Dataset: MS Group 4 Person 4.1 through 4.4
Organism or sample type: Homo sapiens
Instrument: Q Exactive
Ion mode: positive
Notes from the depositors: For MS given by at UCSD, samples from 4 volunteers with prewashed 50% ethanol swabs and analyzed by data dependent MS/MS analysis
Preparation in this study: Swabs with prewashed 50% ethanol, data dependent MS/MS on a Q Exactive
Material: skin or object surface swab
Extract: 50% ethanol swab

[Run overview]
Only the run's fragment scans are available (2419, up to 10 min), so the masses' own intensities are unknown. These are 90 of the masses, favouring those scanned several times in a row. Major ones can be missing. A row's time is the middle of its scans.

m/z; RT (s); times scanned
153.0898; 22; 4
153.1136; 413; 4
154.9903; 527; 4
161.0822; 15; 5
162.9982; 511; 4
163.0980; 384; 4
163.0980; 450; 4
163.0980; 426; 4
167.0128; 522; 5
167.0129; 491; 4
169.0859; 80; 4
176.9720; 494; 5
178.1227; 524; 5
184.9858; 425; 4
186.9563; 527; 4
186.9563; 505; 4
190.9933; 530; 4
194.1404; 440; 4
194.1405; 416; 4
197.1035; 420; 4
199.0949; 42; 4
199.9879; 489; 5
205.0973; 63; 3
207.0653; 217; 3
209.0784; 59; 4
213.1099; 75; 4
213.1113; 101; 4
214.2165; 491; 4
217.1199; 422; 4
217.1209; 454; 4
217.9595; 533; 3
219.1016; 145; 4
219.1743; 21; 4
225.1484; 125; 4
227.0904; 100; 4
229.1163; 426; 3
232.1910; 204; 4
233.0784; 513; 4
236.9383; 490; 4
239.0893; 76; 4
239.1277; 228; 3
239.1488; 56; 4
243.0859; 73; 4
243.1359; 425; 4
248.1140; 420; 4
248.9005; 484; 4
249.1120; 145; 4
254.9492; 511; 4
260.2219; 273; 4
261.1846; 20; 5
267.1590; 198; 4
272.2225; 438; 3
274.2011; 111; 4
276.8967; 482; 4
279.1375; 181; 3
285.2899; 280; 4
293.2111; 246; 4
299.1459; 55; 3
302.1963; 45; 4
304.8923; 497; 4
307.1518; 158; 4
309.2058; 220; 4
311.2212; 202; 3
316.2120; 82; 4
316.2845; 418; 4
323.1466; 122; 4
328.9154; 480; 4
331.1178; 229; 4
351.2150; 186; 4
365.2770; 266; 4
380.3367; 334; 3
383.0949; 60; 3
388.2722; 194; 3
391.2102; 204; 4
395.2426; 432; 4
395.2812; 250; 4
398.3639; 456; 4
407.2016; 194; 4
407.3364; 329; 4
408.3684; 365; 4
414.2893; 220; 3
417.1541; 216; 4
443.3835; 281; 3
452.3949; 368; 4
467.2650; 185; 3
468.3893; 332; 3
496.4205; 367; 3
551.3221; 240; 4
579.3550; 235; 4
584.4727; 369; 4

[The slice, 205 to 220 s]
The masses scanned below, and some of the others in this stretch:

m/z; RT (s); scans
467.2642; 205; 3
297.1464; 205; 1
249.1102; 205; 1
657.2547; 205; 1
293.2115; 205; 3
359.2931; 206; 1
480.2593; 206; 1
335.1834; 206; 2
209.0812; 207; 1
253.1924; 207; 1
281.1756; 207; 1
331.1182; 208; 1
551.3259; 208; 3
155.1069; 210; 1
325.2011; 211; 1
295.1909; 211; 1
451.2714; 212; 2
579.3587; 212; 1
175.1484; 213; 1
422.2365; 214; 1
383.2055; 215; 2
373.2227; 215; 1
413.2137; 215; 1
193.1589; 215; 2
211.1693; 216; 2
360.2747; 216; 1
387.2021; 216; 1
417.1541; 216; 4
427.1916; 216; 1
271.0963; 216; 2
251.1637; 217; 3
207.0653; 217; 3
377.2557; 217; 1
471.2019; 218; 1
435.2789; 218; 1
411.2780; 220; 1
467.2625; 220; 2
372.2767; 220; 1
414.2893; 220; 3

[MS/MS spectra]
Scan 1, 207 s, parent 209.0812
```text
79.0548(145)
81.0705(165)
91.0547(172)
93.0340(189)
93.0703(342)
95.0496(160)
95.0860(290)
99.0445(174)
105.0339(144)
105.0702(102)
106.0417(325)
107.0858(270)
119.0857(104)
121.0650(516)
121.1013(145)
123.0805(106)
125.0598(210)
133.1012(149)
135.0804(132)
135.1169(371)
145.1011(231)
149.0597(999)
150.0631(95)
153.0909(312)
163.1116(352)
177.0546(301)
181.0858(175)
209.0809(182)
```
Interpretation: The ion is C11H13O4+.
Assigned peaks:
m/z 209.0809 precursor
m/z 181.0858 C10H13O3+ (loss of CO)
m/z 177.0546 C10H9O3+ (loss of CH4O)
m/z 153.0909 C9H13O2+ (loss of C2O2)
m/z 149.0597 C9H9O2+ (loss of C2H4O2)
m/z 135.0804 C9H11O+ (loss of C2H2O3)
m/z 125.0598 C7H9O2+ (loss of C4H4O2)
m/z 123.0805 C8H11O+ (loss of C3H2O3)
m/z 121.1013 C9H13+ (loss of C2O4)
m/z 121.0650 C8H9O+ (loss of C3H4O3)
m/z 119.0857 C9H11+ (loss of C2H2O4)
m/z 107.0858 C8H11+ (loss of C3H2O4)
m/z 106.0417 C7H6O+•
m/z 105.0702 C8H9+ (loss of C3H4O4)
m/z 105.0339 C7H5O+ (loss of C4H8O3)
m/z 99.0445 C5H7O2+ (loss of C6H6O2)
m/z 95.0860 C7H11+ (loss of C4H2O4)
m/z 95.0496 C6H7O+ (loss of C5H6O3)
m/z 93.0703 C7H9+ (loss of C4H4O4)
m/z 93.0340 C6H5O+ (loss of C5H8O3)
m/z 91.0547 C7H7+ (loss of C4H6O4)
m/z 81.0705 C6H9+ (loss of C5H4O4)
m/z 79.0548 C6H7+ (loss of C5H6O4)

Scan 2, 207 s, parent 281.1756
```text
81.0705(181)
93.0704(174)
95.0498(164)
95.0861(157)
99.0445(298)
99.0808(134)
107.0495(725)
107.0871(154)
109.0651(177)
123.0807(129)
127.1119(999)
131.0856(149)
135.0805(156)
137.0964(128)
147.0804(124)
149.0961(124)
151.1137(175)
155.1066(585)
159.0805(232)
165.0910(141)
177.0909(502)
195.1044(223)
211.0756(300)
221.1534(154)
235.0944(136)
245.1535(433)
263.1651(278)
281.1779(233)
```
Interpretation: Likely formula C16H24O4 ([M+H]+, ion C16H25O4+).
Assigned peaks:
m/z 281.1779 precursor
m/z 263.1651 C16H23O3+ (loss of H2O)
m/z 245.1535 C16H21O2+ (loss of 2 H2O)
m/z 221.1534 C14H21O2+ (loss of C2H4O2)
m/z 177.0909 C11H13O2+ (loss of C5H12O2)
m/z 165.0910 C10H13O2+ (loss of C6H12O2)
m/z 155.1066 C9H15O2+ (loss of C7H10O2)
m/z 149.0961 C10H13O+ (loss of C6H12O3)
m/z 147.0804 C10H11O+ (loss of C6H14O3)
m/z 137.0964 C9H13O+ (loss of C7H12O3)
m/z 135.0805 C9H11O+ (loss of C7H14O3)
m/z 131.0856 C10H11+ (loss of C6H14O4)
m/z 127.1119 C8H15O+ (loss of C8H10O3)
m/z 123.0807 C8H11O+ (loss of C8H14O3)
m/z 109.0651 C7H9O+ (loss of C9H16O3)
m/z 107.0495 C7H7O+ (loss of C9H18O3)
m/z 99.0808 C6H11O+ (loss of C10H14O3)
m/z 99.0445 C5H7O2+ (loss of C11H18O2)
m/z 95.0861 C7H11+ (loss of C9H14O4)
m/z 95.0498 C6H7O+ (loss of C10H18O3)
m/z 93.0704 C7H9+ (loss of C9H16O4)
m/z 81.0705 C6H9+

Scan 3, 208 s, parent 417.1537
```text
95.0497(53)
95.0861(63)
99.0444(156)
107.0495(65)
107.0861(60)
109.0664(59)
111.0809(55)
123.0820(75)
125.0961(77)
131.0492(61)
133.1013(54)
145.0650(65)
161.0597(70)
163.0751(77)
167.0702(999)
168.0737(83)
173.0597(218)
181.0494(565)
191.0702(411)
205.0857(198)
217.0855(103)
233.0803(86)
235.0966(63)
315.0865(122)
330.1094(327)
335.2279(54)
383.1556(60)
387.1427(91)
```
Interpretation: The ion is C22H25O8+.
Assigned peaks:
m/z 387.1427 C21H23O7+ (loss of CH2O)
m/z 330.1094 C18H18O6+•
m/z 315.0865 C17H15O6+ (loss of C5H10O2)
m/z 235.0966 C13H15O4+ (loss of C9H10O4)
m/z 233.0803 C13H13O4+ (loss of C9H12O4)
m/z 217.0855 C13H13O3+
m/z 205.0857 C12H13O3+
m/z 191.0702 C11H11O3+
m/z 181.0494 C9H9O4+
m/z 173.0597 C11H9O2+
m/z 167.0702 C9H11O3+
m/z 163.0751 C10H11O2+
m/z 161.0597 C10H9O2+
m/z 145.0650 C10H9O+
m/z 133.1013 C10H13+
m/z 131.0492 C9H7O+
m/z 125.0961 C8H13O+
m/z 111.0809 C7H11O+
m/z 107.0861 C8H11+
m/z 107.0495 C7H7O+
m/z 99.0444 C5H7O2+
m/z 95.0861 C7H11+
m/z 95.0497 C6H7O+

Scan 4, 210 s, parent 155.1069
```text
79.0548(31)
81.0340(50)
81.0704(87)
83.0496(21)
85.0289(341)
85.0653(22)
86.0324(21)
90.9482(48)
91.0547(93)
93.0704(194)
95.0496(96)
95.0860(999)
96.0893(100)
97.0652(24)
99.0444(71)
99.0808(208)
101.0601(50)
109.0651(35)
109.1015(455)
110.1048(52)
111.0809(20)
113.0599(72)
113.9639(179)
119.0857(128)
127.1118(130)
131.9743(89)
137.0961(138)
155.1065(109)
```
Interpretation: The ion is C9H15O2+.
Assigned peaks:
m/z 155.1065 precursor
m/z 137.0961 C9H13O+ (loss of H2O)
m/z 127.1118 C8H15O+ (loss of CO)
m/z 119.0857 C9H11+ (loss of 2 H2O)
m/z 113.0599 C6H9O2+ (loss of C3H6)
m/z 109.1015 C8H13+ (loss of CH2O2)
m/z 101.0601 C5H9O2+ (loss of C4H6)
m/z 99.0808 C6H11O+ (loss of C3H4O)
m/z 99.0444 C5H7O2+ (loss of C4H8)
m/z 95.0860 C7H11+ (loss of C2H4O2)
m/z 95.0496 C6H7O+ (loss of C3H8O)
m/z 93.0704 C7H9+ (loss of C2H6O2)
m/z 91.0547 C7H7+
m/z 85.0289 C4H5O2+ (loss of C5H10)
m/z 81.0704 C6H9+ (loss of C3H6O2)
m/z 81.0340 C5H5O+ (loss of C4H10O)

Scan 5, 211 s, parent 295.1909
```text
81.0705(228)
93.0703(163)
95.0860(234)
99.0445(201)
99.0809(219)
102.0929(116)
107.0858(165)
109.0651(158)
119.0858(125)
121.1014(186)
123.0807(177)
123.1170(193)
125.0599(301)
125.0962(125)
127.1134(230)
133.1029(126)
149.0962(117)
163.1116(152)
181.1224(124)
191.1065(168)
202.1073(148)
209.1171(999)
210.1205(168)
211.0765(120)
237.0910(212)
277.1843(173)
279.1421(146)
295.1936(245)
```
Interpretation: Likely formula C17H26O4 ([M+H]+, ion C17H27O4+).
Assigned peaks:
m/z 295.1936 precursor
m/z 209.1171 C12H17O3+ (loss of C5H10O)
m/z 191.1065 C12H15O2+ (loss of C5H12O2)
m/z 181.1224 C11H17O2+ (loss of C6H10O2)
m/z 163.1116 C11H15O+ (loss of C6H12O3)
m/z 149.0962 C10H13O+ (loss of C7H14O3)
m/z 125.0962 C8H13O+ (loss of C9H14O3)
m/z 125.0599 C7H9O2+ (loss of C10H18O2)
m/z 123.1170 C9H15+ (loss of C8H12O4)
m/z 123.0807 C8H11O+ (loss of C9H16O3)
m/z 121.1014 C9H13+ (loss of C8H14O4)
m/z 119.0858 C9H11+ (loss of C8H16O4)
m/z 109.0651 C7H9O+ (loss of C10H18O3)
m/z 107.0858 C8H11+ (loss of C9H16O4)
m/z 99.0809 C6H11O+ (loss of C11H16O3)
m/z 99.0445 C5H7O2+ (loss of C12H20O2)
m/z 95.0860 C7H11+
m/z 93.0703 C7H9+
m/z 81.0705 C6H9+

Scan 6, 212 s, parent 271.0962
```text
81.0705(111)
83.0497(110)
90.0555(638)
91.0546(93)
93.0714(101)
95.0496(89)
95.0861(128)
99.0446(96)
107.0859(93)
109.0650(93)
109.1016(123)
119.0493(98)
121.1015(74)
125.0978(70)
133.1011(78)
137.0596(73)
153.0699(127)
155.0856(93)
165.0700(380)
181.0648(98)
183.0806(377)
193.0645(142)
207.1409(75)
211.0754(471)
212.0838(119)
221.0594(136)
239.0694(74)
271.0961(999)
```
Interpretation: The ion is C16H15O4+.
Assigned peaks:
m/z 271.0961 precursor
m/z 239.0694 C15H11O3+ (loss of CH4O)
m/z 221.0594 C15H9O2+
m/z 212.0838 C14H12O2+•
m/z 211.0754 C14H11O2+ (loss of C2H4O2)
m/z 193.0645 C14H9O+ (loss of C2H6O3)
m/z 183.0806 C13H11O+ (loss of C3H4O3)
m/z 181.0648 C13H9O+ (loss of C3H6O3)
m/z 165.0700 C13H9+ (loss of C3H6O4)
m/z 155.0856 C12H11+ (loss of C4H4O4)
m/z 153.0699 C12H9+ (loss of C4H6O4)
m/z 137.0596 C8H9O2+ (loss of C8H6O2)
m/z 119.0493 C8H7O+ (loss of C8H8O3)
m/z 109.0650 C7H9O+ (loss of C9H6O3)
m/z 107.0859 C8H11+ (loss of C8H4O4)
m/z 99.0446 C5H7O2+ (loss of C11H8O2)
m/z 95.0496 C6H7O+ (loss of C10H8O3)
m/z 91.0546 C7H7+ (loss of C9H8O4)
m/z 83.0497 C5H7O+ (loss of C11H8O3)
m/z 81.0705 C6H9+ (loss of C10H6O4)

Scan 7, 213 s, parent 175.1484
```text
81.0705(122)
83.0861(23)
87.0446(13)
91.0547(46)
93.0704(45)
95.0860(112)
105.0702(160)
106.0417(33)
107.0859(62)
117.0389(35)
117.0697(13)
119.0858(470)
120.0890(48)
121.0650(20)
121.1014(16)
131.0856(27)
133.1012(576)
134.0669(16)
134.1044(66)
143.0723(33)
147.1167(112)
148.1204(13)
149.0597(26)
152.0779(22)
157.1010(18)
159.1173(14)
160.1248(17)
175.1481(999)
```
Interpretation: The ion is C13H19+.
Assigned peaks:
m/z 175.1481 precursor
m/z 147.1167 C11H15+ (loss of C2H4)
m/z 133.1012 C10H13+ (loss of C3H6)
m/z 131.0856 C10H11+ (loss of C3H8)
m/z 119.0858 C9H11+ (loss of C4H8)
m/z 107.0859 C8H11+ (loss of C5H8)
m/z 105.0702 C8H9+ (loss of C5H10)
m/z 95.0860 C7H11+ (loss of C6H8)
m/z 93.0704 C7H9+ (loss of C6H10)
m/z 91.0547 C7H7+ (loss of C6H12)
m/z 81.0705 C6H9+ (loss of C7H10)
Possible structures for C13H20O [M+H-H2O]+ (probability):
2,5,5-trimethyl-1,3,6,7-tetrahydronaphthalen-2-ol, CC1(O)CC=C2C(=CCCC2(C)C)C1, p=12%
CC1=CC2=CC(O)CC(C)(C)C2CC1 (in silico), p=3%
not listed, p=85%

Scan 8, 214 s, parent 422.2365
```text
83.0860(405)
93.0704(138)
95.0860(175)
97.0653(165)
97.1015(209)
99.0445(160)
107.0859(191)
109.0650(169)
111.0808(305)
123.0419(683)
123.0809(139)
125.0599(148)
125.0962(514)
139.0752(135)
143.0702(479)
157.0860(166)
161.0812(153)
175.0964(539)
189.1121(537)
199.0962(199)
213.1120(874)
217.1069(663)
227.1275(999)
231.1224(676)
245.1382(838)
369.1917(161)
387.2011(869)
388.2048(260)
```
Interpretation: Ion formula probably C19H36NO9+.
Assigned peaks:
m/z 387.2011 C19H31O8+ (loss of H2O + NH3)
m/z 369.1917 C19H29O7+ (loss of 2 H2O + NH3)
m/z 245.1382 C12H21O5+ (loss of C7H15NO4)
m/z 231.1224 C11H19O5+ (loss of C8H17NO4)
m/z 227.1275 C12H19O4+ (loss of C7H17NO5)
m/z 217.1069 C10H17O5+
m/z 213.1120 C11H17O4+
m/z 199.0962 C10H15O4+
m/z 189.1121 C9H17O4+
m/z 175.0964 C8H15O4+
m/z 161.0812 C7H13O4+
m/z 157.0860 C8H13O3+
m/z 143.0702 C7H11O3+
m/z 139.0752 C8H11O2+
m/z 125.0962 C8H13O+
m/z 125.0599 C7H9O2+
m/z 123.0809 C8H11O+
m/z 111.0808 C7H11O+
m/z 109.0650 C7H9O+
m/z 107.0859 C8H11+
m/z 99.0445 C5H7O2+
m/z 97.1015 C7H13+
m/z 97.0653 C6H9O+
m/z 95.0860 C7H11+
m/z 93.0704 C7H9+
m/z 83.0860 C6H11+

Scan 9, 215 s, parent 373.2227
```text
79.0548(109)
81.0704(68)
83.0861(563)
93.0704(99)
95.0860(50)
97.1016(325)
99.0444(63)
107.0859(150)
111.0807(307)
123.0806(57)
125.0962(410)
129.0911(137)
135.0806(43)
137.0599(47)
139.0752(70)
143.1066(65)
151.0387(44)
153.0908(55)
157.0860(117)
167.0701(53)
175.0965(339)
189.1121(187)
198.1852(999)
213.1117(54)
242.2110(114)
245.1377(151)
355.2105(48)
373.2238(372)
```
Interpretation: Ion formula probably C19H33O7+. A better scan would help confirm this.
Assigned peaks:
m/z 373.2238 precursor
m/z 355.2105 C19H31O6+ (loss of H2O)
m/z 245.1377 C12H21O5+ (loss of C7H12O2)
m/z 213.1117 C11H17O4+ (loss of C8H16O3)
m/z 189.1121 C9H17O4+ (loss of C10H16O3)
m/z 175.0965 C8H15O4+ (loss of C11H18O3)
m/z 167.0701 C9H11O3+
m/z 157.0860 C8H13O3+
m/z 153.0908 C9H13O2+
m/z 151.0387 C8H7O3+
m/z 143.1066 C8H15O2+
m/z 139.0752 C8H11O2+
m/z 137.0599 C8H9O2+
m/z 135.0806 C9H11O+
m/z 129.0911 C7H13O2+
m/z 125.0962 C8H13O+
m/z 123.0806 C8H11O+
m/z 111.0807 C7H11O+
m/z 107.0859 C8H11+
m/z 99.0444 C5H7O2+
m/z 97.1016 C7H13+
m/z 95.0860 C7H11+
m/z 93.0704 C7H9+
m/z 83.0861 C6H11+
m/z 81.0704 C6H9+
m/z 79.0548 C6H7+

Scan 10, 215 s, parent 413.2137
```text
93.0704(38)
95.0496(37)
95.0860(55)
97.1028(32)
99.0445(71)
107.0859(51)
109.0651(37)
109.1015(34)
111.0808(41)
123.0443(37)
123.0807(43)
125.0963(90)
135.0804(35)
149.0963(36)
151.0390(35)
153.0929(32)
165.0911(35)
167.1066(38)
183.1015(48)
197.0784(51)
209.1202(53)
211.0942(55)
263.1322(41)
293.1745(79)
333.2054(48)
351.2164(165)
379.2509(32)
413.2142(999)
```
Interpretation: Ion formula probably C19H34NaO8+. This ion alone may not settle the call.
Assigned peaks:
m/z 413.2142 precursor
m/z 333.2054 C18H30NaO4+ (loss of CH4O4)
m/z 293.1745 C17H25O4+
m/z 211.0942 C9H16NaO4+
m/z 197.0784 C8H14NaO4+
m/z 183.1015 C10H15O3+
m/z 167.1066 C10H15O2+
m/z 165.0911 C10H13O2+
m/z 151.0390 C8H7O3+
m/z 149.0963 C10H13O+
m/z 135.0804 C9H11O+
m/z 125.0963 C8H13O+
m/z 123.0807 C8H11O+
m/z 123.0443 C7H7O2+
m/z 111.0808 C7H11O+
m/z 109.1015 C8H13+
m/z 109.0651 C7H9O+
m/z 107.0859 C8H11+
m/z 99.0445 C5H7O2+
m/z 95.0860 C7H11+
m/z 95.0496 C6H7O+
m/z 93.0704 C7H9+

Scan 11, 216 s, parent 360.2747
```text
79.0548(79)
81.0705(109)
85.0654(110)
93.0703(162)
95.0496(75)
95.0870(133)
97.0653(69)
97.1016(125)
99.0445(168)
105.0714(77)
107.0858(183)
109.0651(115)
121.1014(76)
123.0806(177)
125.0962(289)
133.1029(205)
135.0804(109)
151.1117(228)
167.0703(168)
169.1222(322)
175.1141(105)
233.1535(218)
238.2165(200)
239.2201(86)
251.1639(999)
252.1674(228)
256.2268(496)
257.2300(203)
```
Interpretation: Ion formula probably C19H38NO5+. This ion alone may not settle the call.
Assigned peaks:
m/z 256.2268 C15H30NO2+ (loss of C4H8O3)
m/z 238.2165 C15H28NO+ (loss of C4H10O4)
m/z 169.1222 C10H17O2+ (loss of C9H21NO3)
m/z 167.0703 C9H11O3+
m/z 151.1117 C10H15O+
m/z 135.0804 C9H11O+
m/z 125.0962 C8H13O+
m/z 123.0806 C8H11O+
m/z 121.1014 C9H13+
m/z 109.0651 C7H9O+
m/z 107.0858 C8H11+
m/z 99.0445 C5H7O2+
m/z 97.1016 C7H13+
m/z 97.0653 C6H9O+
m/z 95.0496 C6H7O+
m/z 93.0703 C7H9+
m/z 85.0654 C5H9O+
m/z 81.0705 C6H9+
m/z 79.0548 C6H7+

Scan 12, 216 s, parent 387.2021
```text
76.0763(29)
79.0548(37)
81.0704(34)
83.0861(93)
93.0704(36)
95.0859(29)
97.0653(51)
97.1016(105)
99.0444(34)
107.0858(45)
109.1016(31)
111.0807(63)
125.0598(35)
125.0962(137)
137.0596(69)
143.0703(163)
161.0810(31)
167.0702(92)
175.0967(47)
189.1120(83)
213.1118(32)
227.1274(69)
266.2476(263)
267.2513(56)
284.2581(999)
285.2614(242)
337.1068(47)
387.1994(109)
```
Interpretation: Ion formula probably C19H31O8+. A better scan would help confirm this. Much of the strong signal is not assigned to this ion.

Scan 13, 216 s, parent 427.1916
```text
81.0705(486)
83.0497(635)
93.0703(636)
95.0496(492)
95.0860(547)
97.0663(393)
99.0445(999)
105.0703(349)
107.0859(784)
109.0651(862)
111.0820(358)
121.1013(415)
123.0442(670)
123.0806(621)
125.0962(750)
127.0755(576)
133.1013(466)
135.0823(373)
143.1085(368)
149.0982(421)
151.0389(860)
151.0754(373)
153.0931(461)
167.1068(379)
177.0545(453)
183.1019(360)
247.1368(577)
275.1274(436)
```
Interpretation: Ion formula probably C19H32NaO9+.
Assigned peaks:
m/z 275.1274 C16H19O4+
m/z 183.1019 C10H15O3+
m/z 177.0545 C10H9O3+
m/z 167.1068 C10H15O2+
m/z 151.0754 C9H11O2+
m/z 151.0389 C8H7O3+
m/z 133.1013 C10H13+
m/z 127.0755 C7H11O2+
m/z 125.0962 C8H13O+
m/z 123.0806 C8H11O+
m/z 123.0442 C7H7O2+
m/z 121.1013 C9H13+
m/z 109.0651 C7H9O+
m/z 107.0859 C8H11+
m/z 105.0703 C8H9+
m/z 99.0445 C5H7O2+
m/z 95.0860 C7H11+
m/z 95.0496 C6H7O+
m/z 93.0703 C7H9+
m/z 83.0497 C5H7O+
m/z 81.0705 C6H9+

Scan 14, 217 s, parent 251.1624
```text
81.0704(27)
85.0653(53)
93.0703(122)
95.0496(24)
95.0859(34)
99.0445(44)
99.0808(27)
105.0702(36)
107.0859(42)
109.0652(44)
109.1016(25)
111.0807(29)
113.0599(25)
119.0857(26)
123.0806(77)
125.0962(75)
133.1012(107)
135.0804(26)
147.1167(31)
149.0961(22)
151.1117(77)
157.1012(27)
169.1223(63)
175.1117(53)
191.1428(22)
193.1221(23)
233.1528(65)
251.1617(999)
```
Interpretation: Formula candidates: C13H24NaO3+, score 0.08. Neutral losses: H2O to 233.1528. By mass alone: 149.0961 C10H13O+, 147.1167 C11H15+, 133.1012 C10H13+, 125.0962 C8H13O+, 123.0806 C8H11O+, 113.0599 C6H9O2+, 111.0807 C7H11O+, 109.1016 C8H13+, 99.0808 C6H11O+, 99.0445 C5H7O2+, 95.0859 C7H11+, 85.0653 C5H9O+, 81.0704 C6H9+.

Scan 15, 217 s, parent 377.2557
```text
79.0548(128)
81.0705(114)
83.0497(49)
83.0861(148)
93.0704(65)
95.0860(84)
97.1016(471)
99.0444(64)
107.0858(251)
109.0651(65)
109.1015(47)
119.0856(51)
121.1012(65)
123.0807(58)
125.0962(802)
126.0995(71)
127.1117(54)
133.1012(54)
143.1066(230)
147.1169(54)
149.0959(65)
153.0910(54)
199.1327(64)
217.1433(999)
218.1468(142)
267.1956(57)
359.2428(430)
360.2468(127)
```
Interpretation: Formula candidates: C20H33N4O3+, score 0.13. By mass alone: 147.1169 C11H15+, 133.1012 C10H13+, 127.1117 C8H15O+, 125.0962 C8H13O+, 123.0807 C8H11O+, 121.1012 C9H13+, 119.0856 C9H11+, 109.0651 C7H9O+, 107.0858 C8H11+, 99.0444 C5H7O2+, 97.1016 C7H13+, 95.0860 C7H11+, 93.0704 C7H9+, 83.0861 C6H11+, 81.0705 C6H9+, 79.0548 C6H7+.

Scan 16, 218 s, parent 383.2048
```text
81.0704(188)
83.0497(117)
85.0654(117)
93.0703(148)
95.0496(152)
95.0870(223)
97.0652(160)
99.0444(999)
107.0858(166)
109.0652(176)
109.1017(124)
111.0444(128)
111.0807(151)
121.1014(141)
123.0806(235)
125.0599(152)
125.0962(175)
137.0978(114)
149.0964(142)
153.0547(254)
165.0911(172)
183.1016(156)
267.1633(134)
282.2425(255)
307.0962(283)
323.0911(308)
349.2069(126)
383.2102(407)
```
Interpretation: Ion formula probably C18H32NaO7+. The call may need more than this one scan.
Assigned peaks:
m/z 183.1016 C10H15O3+
m/z 165.0911 C10H13O2+
m/z 153.0547 C8H9O3+
m/z 149.0964 C10H13O+
m/z 125.0962 C8H13O+
m/z 125.0599 C7H9O2+
m/z 123.0806 C8H11O+
m/z 121.1014 C9H13+
m/z 111.0807 C7H11O+
m/z 111.0444 C6H7O2+
m/z 109.1017 C8H13+
m/z 109.0652 C7H9O+
m/z 107.0858 C8H11+
m/z 99.0444 C5H7O2+
m/z 97.0652 C6H9O+
m/z 95.0496 C6H7O+
m/z 93.0703 C7H9+
m/z 85.0654 C5H9O+
m/z 83.0497 C5H7O+
m/z 81.0704 C6H9+
Possible structures for C18H32O7 [M+Na]+ (probability):
Tributyl citrate, CCCCOC(=O)CC(O)(CC(=O)OCCCC)C(=O)OCCCC, p=43%
not listed, p=57%

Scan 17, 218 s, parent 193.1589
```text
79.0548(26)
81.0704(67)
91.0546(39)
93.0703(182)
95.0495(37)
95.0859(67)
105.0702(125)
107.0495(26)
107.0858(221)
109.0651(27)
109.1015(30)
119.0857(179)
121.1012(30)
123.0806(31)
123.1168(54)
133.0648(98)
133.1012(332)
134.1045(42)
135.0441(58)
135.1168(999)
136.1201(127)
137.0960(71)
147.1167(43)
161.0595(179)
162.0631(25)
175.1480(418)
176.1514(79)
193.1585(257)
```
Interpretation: Likely formula C13H20O ([M+H]+, ion C13H21O+).
Assigned peaks:
m/z 193.1585 precursor
m/z 175.1480 C13H19+ (loss of H2O)
m/z 147.1167 C11H15+ (loss of C2H6O)
m/z 137.0960 C9H13O+ (loss of C4H8)
m/z 135.1168 C10H15+ (loss of C3H6O)
m/z 133.1012 C10H13+ (loss of C3H8O)
m/z 123.1168 C9H15+ (loss of C4H6O)
m/z 119.0857 C9H11+ (loss of C4H10O)
m/z 107.0858 C8H11+ (loss of C5H10O)
m/z 105.0702 C8H9+ (loss of C5H12O)
m/z 95.0859 C7H11+ (loss of C6H10O)
m/z 93.0703 C7H9+ (loss of C6H12O)
m/z 81.0704 C6H9+ (loss of C7H12O)
Possible structures for C13H20O [M+H]+ (probability):
Ionone, CC(=O)C=CC1C(C)=CCCC1(C)C, p=10%
1-(3-methyl-6-prop-1-en-2-ylcyclohex-2-en-1-yl)propan-2-one, C=C(C)C1CCC(C)=CC1CC(C)=O, p=5%
pseudoionone, CC(=O)C=CC=C(C)CCC=C(C)C, p=4%
not listed, p=81%

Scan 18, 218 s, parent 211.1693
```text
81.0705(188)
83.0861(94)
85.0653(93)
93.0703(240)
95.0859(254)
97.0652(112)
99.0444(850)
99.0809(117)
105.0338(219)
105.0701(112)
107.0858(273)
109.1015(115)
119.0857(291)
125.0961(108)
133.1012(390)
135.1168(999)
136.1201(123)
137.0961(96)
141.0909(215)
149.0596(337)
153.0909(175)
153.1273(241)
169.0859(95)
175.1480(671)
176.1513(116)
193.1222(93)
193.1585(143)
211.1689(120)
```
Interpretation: The ion is C13H23O2+.
Assigned peaks:
m/z 211.1689 precursor
m/z 193.1585 C13H21O+ (loss of H2O)
m/z 175.1480 C13H19+ (loss of 2 H2O)
m/z 153.1273 C10H17O+ (loss of C3H6O)
m/z 153.0909 C9H13O2+ (loss of C4H10)
m/z 141.0909 C8H13O2+ (loss of C5H10)
m/z 137.0961 C9H13O+ (loss of C4H10O)
m/z 135.1168 C10H15+ (loss of C3H8O2)
m/z 133.1012 C10H13+
m/z 125.0961 C8H13O+ (loss of C5H10O)
m/z 109.1015 C8H13+ (loss of C5H10O2)
m/z 107.0858 C8H11+ (loss of C5H12O2)
m/z 105.0701 C8H9+
m/z 99.0809 C6H11O+ (loss of C7H12O)
m/z 99.0444 C5H7O2+ (loss of C8H16)
m/z 97.0652 C6H9O+ (loss of C7H14O)
m/z 95.0859 C7H11+ (loss of C6H12O2)
m/z 93.0703 C7H9+ (loss of C6H14O2)
m/z 85.0653 C5H9O+ (loss of C8H14O)
m/z 83.0861 C6H11+ (loss of C7H12O2)
m/z 81.0705 C6H9+ (loss of C7H14O2)

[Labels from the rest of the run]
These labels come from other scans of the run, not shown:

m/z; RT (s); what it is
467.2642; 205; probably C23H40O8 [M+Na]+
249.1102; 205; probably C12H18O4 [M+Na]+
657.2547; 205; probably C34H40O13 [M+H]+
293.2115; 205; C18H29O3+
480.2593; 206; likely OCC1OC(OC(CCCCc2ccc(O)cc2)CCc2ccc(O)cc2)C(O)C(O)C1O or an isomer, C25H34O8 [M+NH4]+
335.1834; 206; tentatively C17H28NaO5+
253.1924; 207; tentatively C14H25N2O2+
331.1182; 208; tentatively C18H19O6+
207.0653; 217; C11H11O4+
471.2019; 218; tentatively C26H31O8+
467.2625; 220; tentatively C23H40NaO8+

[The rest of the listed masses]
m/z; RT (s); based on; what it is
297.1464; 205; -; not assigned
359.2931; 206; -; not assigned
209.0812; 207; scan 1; C11H13O4+
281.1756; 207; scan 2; probably C16H24O4 [M+H]+
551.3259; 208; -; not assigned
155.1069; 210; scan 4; C9H15O2+
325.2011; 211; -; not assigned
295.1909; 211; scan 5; probably C17H26O4 [M+H]+
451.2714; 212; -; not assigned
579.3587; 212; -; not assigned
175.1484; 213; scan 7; C13H19+
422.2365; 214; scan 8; tentatively C19H36NO9+
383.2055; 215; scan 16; tentatively C18H32NaO7+
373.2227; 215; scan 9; tentatively C19H33O7+
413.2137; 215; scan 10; tentatively C19H34NaO8+
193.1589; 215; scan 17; probably C13H20O [M+H]+
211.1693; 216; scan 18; C13H23O2+
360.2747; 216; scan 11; tentatively C19H38NO5+
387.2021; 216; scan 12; tentatively C19H31O8+ (the spectrum may be mixed)
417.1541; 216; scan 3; C22H25O8+
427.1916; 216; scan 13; tentatively C19H32NaO9+
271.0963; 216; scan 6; C16H15O4+
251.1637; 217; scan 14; not assigned
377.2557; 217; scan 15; not assigned
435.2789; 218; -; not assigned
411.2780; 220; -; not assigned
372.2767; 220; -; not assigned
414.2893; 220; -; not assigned